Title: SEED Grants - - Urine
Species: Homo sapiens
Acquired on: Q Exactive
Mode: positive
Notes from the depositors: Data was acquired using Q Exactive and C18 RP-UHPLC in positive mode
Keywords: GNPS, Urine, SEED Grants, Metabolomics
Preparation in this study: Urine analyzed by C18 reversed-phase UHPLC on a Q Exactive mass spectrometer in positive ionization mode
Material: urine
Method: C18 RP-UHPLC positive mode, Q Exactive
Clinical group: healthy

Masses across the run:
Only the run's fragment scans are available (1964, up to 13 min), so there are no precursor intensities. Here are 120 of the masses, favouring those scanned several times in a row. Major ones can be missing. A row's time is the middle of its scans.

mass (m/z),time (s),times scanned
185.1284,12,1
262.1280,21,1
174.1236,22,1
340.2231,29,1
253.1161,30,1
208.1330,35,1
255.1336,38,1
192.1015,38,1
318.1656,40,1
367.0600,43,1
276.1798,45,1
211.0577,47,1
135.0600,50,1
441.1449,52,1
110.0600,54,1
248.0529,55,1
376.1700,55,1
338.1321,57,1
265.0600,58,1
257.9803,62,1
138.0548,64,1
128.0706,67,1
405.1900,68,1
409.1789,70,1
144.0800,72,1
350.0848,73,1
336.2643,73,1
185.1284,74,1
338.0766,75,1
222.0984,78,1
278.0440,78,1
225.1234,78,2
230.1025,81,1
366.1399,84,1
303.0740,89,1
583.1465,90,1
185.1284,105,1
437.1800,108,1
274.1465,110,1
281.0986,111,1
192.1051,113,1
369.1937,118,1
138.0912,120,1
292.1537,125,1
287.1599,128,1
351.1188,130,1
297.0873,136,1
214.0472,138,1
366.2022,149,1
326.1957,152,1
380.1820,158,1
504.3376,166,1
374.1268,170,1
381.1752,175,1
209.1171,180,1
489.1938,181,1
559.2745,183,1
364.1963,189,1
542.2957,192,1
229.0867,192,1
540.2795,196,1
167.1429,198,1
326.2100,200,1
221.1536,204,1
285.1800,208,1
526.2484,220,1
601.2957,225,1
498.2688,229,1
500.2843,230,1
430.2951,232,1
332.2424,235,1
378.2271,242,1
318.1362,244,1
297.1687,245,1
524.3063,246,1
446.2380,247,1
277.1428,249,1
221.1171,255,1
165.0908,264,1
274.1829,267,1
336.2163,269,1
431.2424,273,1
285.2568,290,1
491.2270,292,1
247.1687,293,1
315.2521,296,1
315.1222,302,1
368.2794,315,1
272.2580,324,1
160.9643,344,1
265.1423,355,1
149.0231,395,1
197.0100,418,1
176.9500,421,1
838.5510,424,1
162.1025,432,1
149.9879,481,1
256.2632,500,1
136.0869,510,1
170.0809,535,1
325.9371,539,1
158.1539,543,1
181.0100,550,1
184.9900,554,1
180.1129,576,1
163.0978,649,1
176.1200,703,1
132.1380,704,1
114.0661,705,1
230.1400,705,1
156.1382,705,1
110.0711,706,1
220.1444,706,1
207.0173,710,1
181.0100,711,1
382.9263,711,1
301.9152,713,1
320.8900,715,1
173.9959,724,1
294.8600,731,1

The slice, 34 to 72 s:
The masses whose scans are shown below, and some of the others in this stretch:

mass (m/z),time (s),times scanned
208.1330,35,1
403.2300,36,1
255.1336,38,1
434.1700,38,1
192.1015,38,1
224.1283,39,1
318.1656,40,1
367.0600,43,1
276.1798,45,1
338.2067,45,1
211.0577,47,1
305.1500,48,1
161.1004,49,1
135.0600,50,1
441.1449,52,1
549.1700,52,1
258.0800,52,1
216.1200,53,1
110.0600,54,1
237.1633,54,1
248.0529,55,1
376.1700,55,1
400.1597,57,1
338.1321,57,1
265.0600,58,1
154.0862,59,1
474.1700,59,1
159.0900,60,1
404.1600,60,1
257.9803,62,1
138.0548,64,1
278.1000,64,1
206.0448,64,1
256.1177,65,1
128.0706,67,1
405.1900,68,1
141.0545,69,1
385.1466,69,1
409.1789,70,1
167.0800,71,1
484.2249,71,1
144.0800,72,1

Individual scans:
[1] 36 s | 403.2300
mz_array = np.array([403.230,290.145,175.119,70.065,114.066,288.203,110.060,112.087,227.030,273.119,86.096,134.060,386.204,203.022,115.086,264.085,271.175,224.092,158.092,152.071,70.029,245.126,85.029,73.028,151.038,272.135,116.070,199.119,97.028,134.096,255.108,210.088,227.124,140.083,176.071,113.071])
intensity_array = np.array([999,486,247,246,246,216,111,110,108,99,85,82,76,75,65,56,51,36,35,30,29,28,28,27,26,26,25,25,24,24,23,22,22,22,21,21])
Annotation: Ion formula probably C16H31N6O6+. (p = 0.67).
Peaks:
- 403.230: C16H31N6O6+ (precursor)
- 386.204: C16H28N5O6+
- 290.145: C10H20N5O5+
- 288.203: C12H26N5O3+
- 273.119: C10H17N4O5+
- 272.135: C10H18N5O4+
- 255.108: C10H15N4O4+
- 224.092: C11H14NO4+
- 210.088: C9H12N3O3+
- 199.119: C8H15N4O2+
- 176.071: C10H10NO2+
- 175.119: C6H15N4O2+
- 158.092: C6H12N3O2+
- 152.071: C8H10NO2+
- 151.038: C8H7O3+
- 140.083: C6H10N3O+
- 134.096: C9H12N+
- 134.060: C8H8NO+
- 115.086: C5H11N2O+
- 114.066: C4H8N3O+
- 113.071: C5H9N2O+
- 112.087: C5H10N3+
- 110.060: C6H8NO+
- 97.028: C5H5O2+
- 86.096: C5H12N+
- 85.029: C4H5O2+
- 73.028: C3H5O2+
- 70.065: C4H8N+
- 70.029: C3H4NO+
Possible structures for C16H30N6O6 [M+H]+ (probability):
- 0.31 isoleucylaspartylarginine, CCC(C)C(N)C(=O)NC(CC(=O)O)C(=O)NC(CCCN=C(N)N)C(=O)O
- 0.12 leucylaspartylarginine, CC(C)CC(N)C(=O)NC(CC(=O)O)C(=O)NC(CCCN=C(N)N)C(=O)O
- 0.04 Asp-Ile-Arg, CCC(C)C(NC(=O)C(N)CC(=O)O)C(=O)NC(CCCN=C(N)N)C(=O)O
- 0.04 aspartylleucylarginine, CC(C)CC(NC(=O)C(N)CC(=O)O)C(=O)NC(CCCN=C(N)N)C(=O)O
- 0.49 not listed

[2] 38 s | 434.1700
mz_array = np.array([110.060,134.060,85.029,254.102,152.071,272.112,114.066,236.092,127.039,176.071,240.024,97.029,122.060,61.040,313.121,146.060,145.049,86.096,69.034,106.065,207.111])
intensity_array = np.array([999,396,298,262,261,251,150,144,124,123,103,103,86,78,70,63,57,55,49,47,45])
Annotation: Fragments with one fitting formula: 152.071 C8H10NO2+, 127.039 C6H7O3+, 122.060 C7H8NO+, 114.066 C4H8N3O+, 110.060 C6H8NO+, 97.029 C5H5O2+, 86.096 C5H12N+, 85.029 C4H5O2+. Ranked ion formulas (unconfirmed): C16H28N5O7S+ 0.18. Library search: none.

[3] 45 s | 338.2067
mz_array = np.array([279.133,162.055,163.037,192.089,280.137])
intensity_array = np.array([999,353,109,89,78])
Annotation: Precursor loses C3H9N to 279.133. Ranked ion formulas (unconfirmed): C17H28N3O4+ 0.28. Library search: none.

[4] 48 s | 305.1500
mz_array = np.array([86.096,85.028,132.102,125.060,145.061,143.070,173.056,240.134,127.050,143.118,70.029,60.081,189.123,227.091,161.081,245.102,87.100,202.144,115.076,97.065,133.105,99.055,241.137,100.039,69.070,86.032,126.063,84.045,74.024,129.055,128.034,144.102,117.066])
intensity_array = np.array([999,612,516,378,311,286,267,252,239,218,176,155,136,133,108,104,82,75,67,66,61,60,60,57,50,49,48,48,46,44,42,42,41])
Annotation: Fragments with one fitting formula: 173.056 C6H9N2O4+, 161.081 C7H13O4+, 145.061 C5H9N2O3+, 143.118 C7H15N2O+, 143.070 C7H11O3+, 132.102 C6H14NO2+, 127.050 C5H7N2O2+, 125.060 C7H9O2+, 115.076 C6H11O2+, 100.039 C4H6NO2+, 99.055 C4H7N2O+, 97.065 C6H9O+, 86.096 C5H12N+, 85.028 C4H5O2+, 70.029 C3H4NO+, 60.081 C3H10N+. Ranked ion formulas (unconfirmed): C16H21N2O4+ 0.16. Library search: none.

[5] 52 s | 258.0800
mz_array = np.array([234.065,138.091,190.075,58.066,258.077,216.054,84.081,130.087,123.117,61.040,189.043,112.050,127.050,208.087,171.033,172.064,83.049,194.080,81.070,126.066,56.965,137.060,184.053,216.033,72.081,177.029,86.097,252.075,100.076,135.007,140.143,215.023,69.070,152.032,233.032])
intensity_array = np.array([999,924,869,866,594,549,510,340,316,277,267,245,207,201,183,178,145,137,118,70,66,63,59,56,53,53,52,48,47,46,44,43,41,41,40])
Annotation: Fragments with one fitting formula: 138.091 C8H12NO+, 130.087 C6H12NO2+, 123.117 C9H15+, 86.097 C5H12N+, 84.081 C5H10N+, 83.049 C5H7O+, 81.070 C6H9+, 72.081 C4H10N+, 58.066 C3H8N+. No confident formula. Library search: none.

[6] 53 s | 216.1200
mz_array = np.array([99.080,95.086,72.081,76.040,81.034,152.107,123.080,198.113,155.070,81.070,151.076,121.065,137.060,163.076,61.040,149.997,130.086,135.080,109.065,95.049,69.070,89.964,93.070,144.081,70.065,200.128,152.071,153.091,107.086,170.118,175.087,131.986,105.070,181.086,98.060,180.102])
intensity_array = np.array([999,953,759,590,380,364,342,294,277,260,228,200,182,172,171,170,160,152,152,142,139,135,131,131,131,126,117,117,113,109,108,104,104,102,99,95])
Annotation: C10H18NO4+; most likely C10H17NO4 as [M+H]+. No structure assigned. (p = 0.73).
Peaks:
- 198.113: C10H16NO3+
- 181.086: C10H13O3+
- 180.102: C10H14NO2+
- 170.118: C9H16NO2+
- 163.076: C10H11O2+
- 155.070: C8H11O3+
- 153.091: C9H13O2+
- 152.107: C9H14NO+
- 152.071: C8H10NO2+
- 151.076: C9H11O2+
- 144.081: C10H10N+
- 137.060: C8H9O2+
- 135.080: C9H11O+
- 130.086: C6H12NO2+
- 123.080: C8H11O+
- 121.065: C8H9O+
- 109.065: C7H9O+
- 107.086: C8H11+
- 105.070: C8H9+
- 99.080: C6H11O+
- 98.060: C5H8NO+
- 95.086: C7H11+
- 95.049: C6H7O+
- 93.070: C7H9+
- 81.070: C6H9+
- 81.034: C5H5O+
- 76.040: C2H6NO2+
- 72.081: C4H10N+
- 70.065: C4H8N+
- 69.070: C5H9+

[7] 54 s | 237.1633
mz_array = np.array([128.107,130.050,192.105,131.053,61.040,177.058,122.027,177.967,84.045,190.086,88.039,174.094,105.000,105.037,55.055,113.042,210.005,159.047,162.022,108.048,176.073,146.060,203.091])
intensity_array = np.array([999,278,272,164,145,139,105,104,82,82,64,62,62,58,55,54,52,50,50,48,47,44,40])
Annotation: Precursor loses C2H7N to 192.105. Fragments with one fitting formula: 55.055 C4H7+. No confident formula. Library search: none.

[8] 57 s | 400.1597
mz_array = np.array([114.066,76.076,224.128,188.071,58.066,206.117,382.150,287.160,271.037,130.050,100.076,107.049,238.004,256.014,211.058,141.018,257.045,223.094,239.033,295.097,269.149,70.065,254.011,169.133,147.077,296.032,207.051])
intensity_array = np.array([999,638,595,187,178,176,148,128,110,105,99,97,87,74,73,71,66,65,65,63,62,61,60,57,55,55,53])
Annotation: Ion formula probably C18H26NO9+. (p = 0.59).
Peaks:
- 382.150: C18H24NO8+
- 224.128: C12H18NO3+
- 206.117: C12H16NO2+
- 188.071: C11H10NO2+
- 141.018: C6H5O4+
- 130.050: C5H8NO3+
- 107.049: C7H7O+
- 100.076: C5H10NO+
- 76.076: C3H10NO+
- 70.065: C4H8N+
- 58.066: C3H8N+

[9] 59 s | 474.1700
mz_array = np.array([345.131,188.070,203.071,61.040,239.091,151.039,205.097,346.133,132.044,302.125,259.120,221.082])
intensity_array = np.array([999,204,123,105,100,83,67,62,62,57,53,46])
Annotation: Tentatively Folinic acid, Nc1nc(=O)c2c([nH]1)NCC(CNc1ccc(C(=O)NC(CCC(=O)O)C(=O)O)cc1)N2C=O (C20H23N7O7, [M+H]+). (p = 0.54).
Peaks:
- 345.131: C15H17N6O4+
- 302.125: C14H16N5O3+
- 259.120: C13H15N4O2+
- 239.091: C12H15O5+
- 205.097: C11H13N2O2+
- 203.071: C12H11O3+
- 188.070: C11H10NO2+
- 151.039: C8H7O3+
- 132.044: C8H6NO+
Possible structures for C20H23N7O7 [M+H]+ (probability):
- 0.54 Folinic acid, Nc1nc(=O)c2c([nH]1)NCC(CNc1ccc(C(=O)NC(CCC(=O)O)C(=O)O)cc1)N2C=O
- 0.15 CN1C(=O)c2nc(N)nc(=O)n2CC1CNc1ccc(C(=O)NC(CCC(=O)O)C(=O)O)cc1
- 0.05 10-Formyltetrahydrofolate, Nc1nc2c(c(=O)[nH]1)NC(CN(C=O)c1ccc(C(=O)NC(CCC(=O)O)C(=O)O)cc1)CN2
- 0.05 Nc1nc(O)c2c(n1)NC(CNc1ccc(C(=O)NC(CCC(=O)O)C(=O)O)cc1)CN2C=O
- 0.21 not listed

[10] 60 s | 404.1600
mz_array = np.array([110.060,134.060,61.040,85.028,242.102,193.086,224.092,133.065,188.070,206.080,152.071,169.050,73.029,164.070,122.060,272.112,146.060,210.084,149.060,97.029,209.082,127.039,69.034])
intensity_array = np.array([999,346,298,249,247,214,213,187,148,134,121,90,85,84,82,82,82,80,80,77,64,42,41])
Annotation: Ion formula probably C23H22N3O4+. (p = 0.58).
Peaks:
- 224.092: C11H14NO4+
- 209.082: C11H13O4+
- 206.080: C11H12NO3+
- 193.086: C11H13O3+
- 188.070: C11H10NO2+
- 169.050: C8H9O4+
- 164.070: C9H10NO2+
- 152.071: C8H10NO2+
- 149.060: C9H9O2+
- 146.060: C9H8NO+
- 134.060: C8H8NO+
- 133.065: C9H9O+
- 127.039: C6H7O3+
- 122.060: C7H8NO+
- 110.060: C6H8NO+
- 97.029: C5H5O2+
- 85.028: C4H5O2+
- 73.029: C3H5O2+
- 69.034: C4H5O+

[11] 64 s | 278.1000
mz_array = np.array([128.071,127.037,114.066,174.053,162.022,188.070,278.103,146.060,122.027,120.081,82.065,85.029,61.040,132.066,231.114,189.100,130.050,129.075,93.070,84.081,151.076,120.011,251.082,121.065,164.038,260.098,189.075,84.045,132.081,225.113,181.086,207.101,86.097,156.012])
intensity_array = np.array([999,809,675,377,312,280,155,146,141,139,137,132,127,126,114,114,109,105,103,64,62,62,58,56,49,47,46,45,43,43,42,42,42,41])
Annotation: Ion formula probably C12H17NNaO5+. (p = 0.57).
Peaks:
- 278.103: C12H17NNaO5+ (precursor)
- 225.113: C12H17O4+
- 207.101: C12H15O3+
- 188.070: C11H10NO2+
- 181.086: C10H13O3+
- 174.053: C8H9NNaO2+
- 151.076: C9H11O2+
- 146.060: C9H8NO+
- 132.081: C9H10N+
- 132.066: C5H10NO3+
- 130.050: C5H8NO3+
- 128.071: C6H10NO2+
- 127.037: C4H8NaO3+
- 121.065: C8H9O+
- 120.081: C8H10N+
- 93.070: C7H9+
- 86.097: C5H12N+
- 85.029: C4H5O2+
- 84.081: C5H10N+
- 84.045: C4H6NO+
- 82.065: C5H8N+

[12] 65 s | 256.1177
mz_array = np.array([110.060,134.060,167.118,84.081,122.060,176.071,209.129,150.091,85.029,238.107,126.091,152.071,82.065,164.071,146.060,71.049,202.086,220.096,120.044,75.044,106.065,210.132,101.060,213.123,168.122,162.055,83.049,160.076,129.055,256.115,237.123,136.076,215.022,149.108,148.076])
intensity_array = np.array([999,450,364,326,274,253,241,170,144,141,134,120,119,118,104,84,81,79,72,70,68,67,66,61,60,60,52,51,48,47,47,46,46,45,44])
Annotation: [M+H]+ of C12H17NO5; a weak lead is 2-(4-hydroxyanilino)-6-methyloxane-3,4,5-triol, CC1OC(Nc2ccc(O)cc2)C(O)C(O)C1O or something close to it. (p = 0.50).
Peaks:
- 256.115: C12H18NO5+ (precursor)
- 238.107: C12H16NO4+
- 220.096: C12H14NO3+
- 202.086: C12H12NO2+
- 176.071: C10H10NO2+
- 164.071: C9H10NO2+
- 162.055: C9H8NO2+
- 160.076: C10H10NO+
- 152.071: C8H10NO2+
- 150.091: C9H12NO+
- 148.076: C9H10NO+
- 146.060: C9H8NO+
- 136.076: C8H10NO+
- 134.060: C8H8NO+
- 129.055: C6H9O3+
- 126.091: C7H12NO+
- 122.060: C7H8NO+
- 120.044: C7H6NO+
- 110.060: C6H8NO+
- 106.065: C7H8N+
- 101.060: C5H9O2+
- 85.029: C4H5O2+
- 84.081: C5H10N+
- 83.049: C5H7O+
- 82.065: C5H8N+
- 75.044: C3H7O2+
- 71.049: C4H7O+
Possible structures for C12H17NO5 [M+H]+ (probability):
- 0.13 2-(4-hydroxyanilino)-6-methyloxane-3,4,5-triol, CC1OC(Nc2ccc(O)cc2)C(O)C(O)C1O
- 0.13 4-aminophenyl alpha-fucoside, CC1OC(Oc2ccc(N)cc2)C(O)C(O)C1O
- 0.74 not listed

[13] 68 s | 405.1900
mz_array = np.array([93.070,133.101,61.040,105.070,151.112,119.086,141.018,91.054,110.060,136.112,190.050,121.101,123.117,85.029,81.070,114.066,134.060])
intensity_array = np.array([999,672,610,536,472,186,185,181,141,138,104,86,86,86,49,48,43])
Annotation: Fragments with one fitting formula: 151.112 C10H15O+, 141.018 C6H5O4+, 136.112 C9H14N+, 133.101 C10H13+, 123.117 C9H15+, 121.101 C9H13+, 119.086 C9H11+, 110.060 C6H8NO+, 105.070 C8H9+, 93.070 C7H9+, 91.054 C7H7+, 85.029 C4H5O2+. No confident formula. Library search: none.

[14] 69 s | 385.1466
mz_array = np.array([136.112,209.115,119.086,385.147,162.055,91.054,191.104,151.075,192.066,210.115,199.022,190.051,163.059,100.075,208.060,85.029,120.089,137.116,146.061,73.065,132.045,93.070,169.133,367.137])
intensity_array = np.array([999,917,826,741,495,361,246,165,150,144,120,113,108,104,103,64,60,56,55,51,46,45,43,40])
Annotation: C16H26NaO9+; most likely C16H26O9 as [M+Na]+. No structure assigned. Another ion of the same compound would help confirm this. (p = 0.71).
Peaks:
- 385.147: C16H26NaO9+ (precursor)
- 367.137: C16H24NaO8+
- 209.115: C10H18NaO3+
- 199.022: C6H8NaO6+
- 191.104: C10H16NaO2+
- 151.075: C9H11O2+
- 119.086: C9H11+
- 93.070: C7H9+
- 91.054: C7H7+
- 85.029: C4H5O2+
- 73.065: C4H9O+

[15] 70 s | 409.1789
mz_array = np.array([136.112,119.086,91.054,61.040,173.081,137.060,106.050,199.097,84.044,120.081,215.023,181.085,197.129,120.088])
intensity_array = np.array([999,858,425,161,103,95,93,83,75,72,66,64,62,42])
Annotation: Fragments with one fitting formula: 136.112 C9H14N+, 120.081 C8H10N+, 119.086 C9H11+, 106.050 C3H8NO3+, 91.054 C7H7+, 84.044 C4H6NO+. Ranked ion formulas (unconfirmed): C20H29N2O5S+ 0.30. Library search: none.

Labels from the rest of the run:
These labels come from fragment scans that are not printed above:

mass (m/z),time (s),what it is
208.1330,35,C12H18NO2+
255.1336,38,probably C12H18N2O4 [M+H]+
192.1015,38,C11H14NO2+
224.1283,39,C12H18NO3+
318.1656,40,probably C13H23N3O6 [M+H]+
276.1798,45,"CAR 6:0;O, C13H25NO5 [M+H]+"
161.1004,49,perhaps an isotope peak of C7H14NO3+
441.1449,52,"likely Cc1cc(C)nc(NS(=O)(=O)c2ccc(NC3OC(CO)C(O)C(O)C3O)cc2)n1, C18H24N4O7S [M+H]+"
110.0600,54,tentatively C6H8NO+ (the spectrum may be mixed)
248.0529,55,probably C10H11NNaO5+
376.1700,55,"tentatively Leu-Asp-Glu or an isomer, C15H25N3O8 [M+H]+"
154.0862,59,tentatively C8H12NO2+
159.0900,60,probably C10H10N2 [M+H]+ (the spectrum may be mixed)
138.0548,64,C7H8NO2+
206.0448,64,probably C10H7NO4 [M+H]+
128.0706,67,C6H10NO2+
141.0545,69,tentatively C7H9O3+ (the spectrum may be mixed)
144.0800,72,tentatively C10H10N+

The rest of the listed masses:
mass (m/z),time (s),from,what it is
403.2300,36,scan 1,tentatively C16H31N6O6+
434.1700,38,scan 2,unassigned
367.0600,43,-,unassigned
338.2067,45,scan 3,unassigned
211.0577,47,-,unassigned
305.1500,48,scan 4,unassigned
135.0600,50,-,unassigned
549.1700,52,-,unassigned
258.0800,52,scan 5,unassigned
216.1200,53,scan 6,probably C10H17NO4 [M+H]+
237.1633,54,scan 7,unassigned
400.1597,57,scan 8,tentatively C18H26NO9+
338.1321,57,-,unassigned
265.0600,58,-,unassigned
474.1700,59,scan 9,"tentatively Folinic acid, C20H23N7O7 [M+H]+"
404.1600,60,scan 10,tentatively C23H22N3O4+
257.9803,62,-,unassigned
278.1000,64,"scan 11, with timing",probably [M+Na]+ of the molecule that gives 256.1177 (C12H17NO5)
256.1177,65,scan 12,"tentatively 2-(4-hydroxyanilino)-6-methyloxane-3,4,5-triol or an isomer, C12H17NO5 [M+H]+"
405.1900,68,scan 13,unassigned
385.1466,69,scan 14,probably C16H26O9 [M+Na]+
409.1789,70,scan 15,unassigned
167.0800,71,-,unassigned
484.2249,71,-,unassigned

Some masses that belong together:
- At 65 s, 2 masses probably come from one molecule, tentatively 2-(4-hydroxyanilino)-6-methyloxane-3,4,5-triol or an isomer (C12H17NO5): 256.1177 [M+H]+ and 278.1000 [M+Na]+.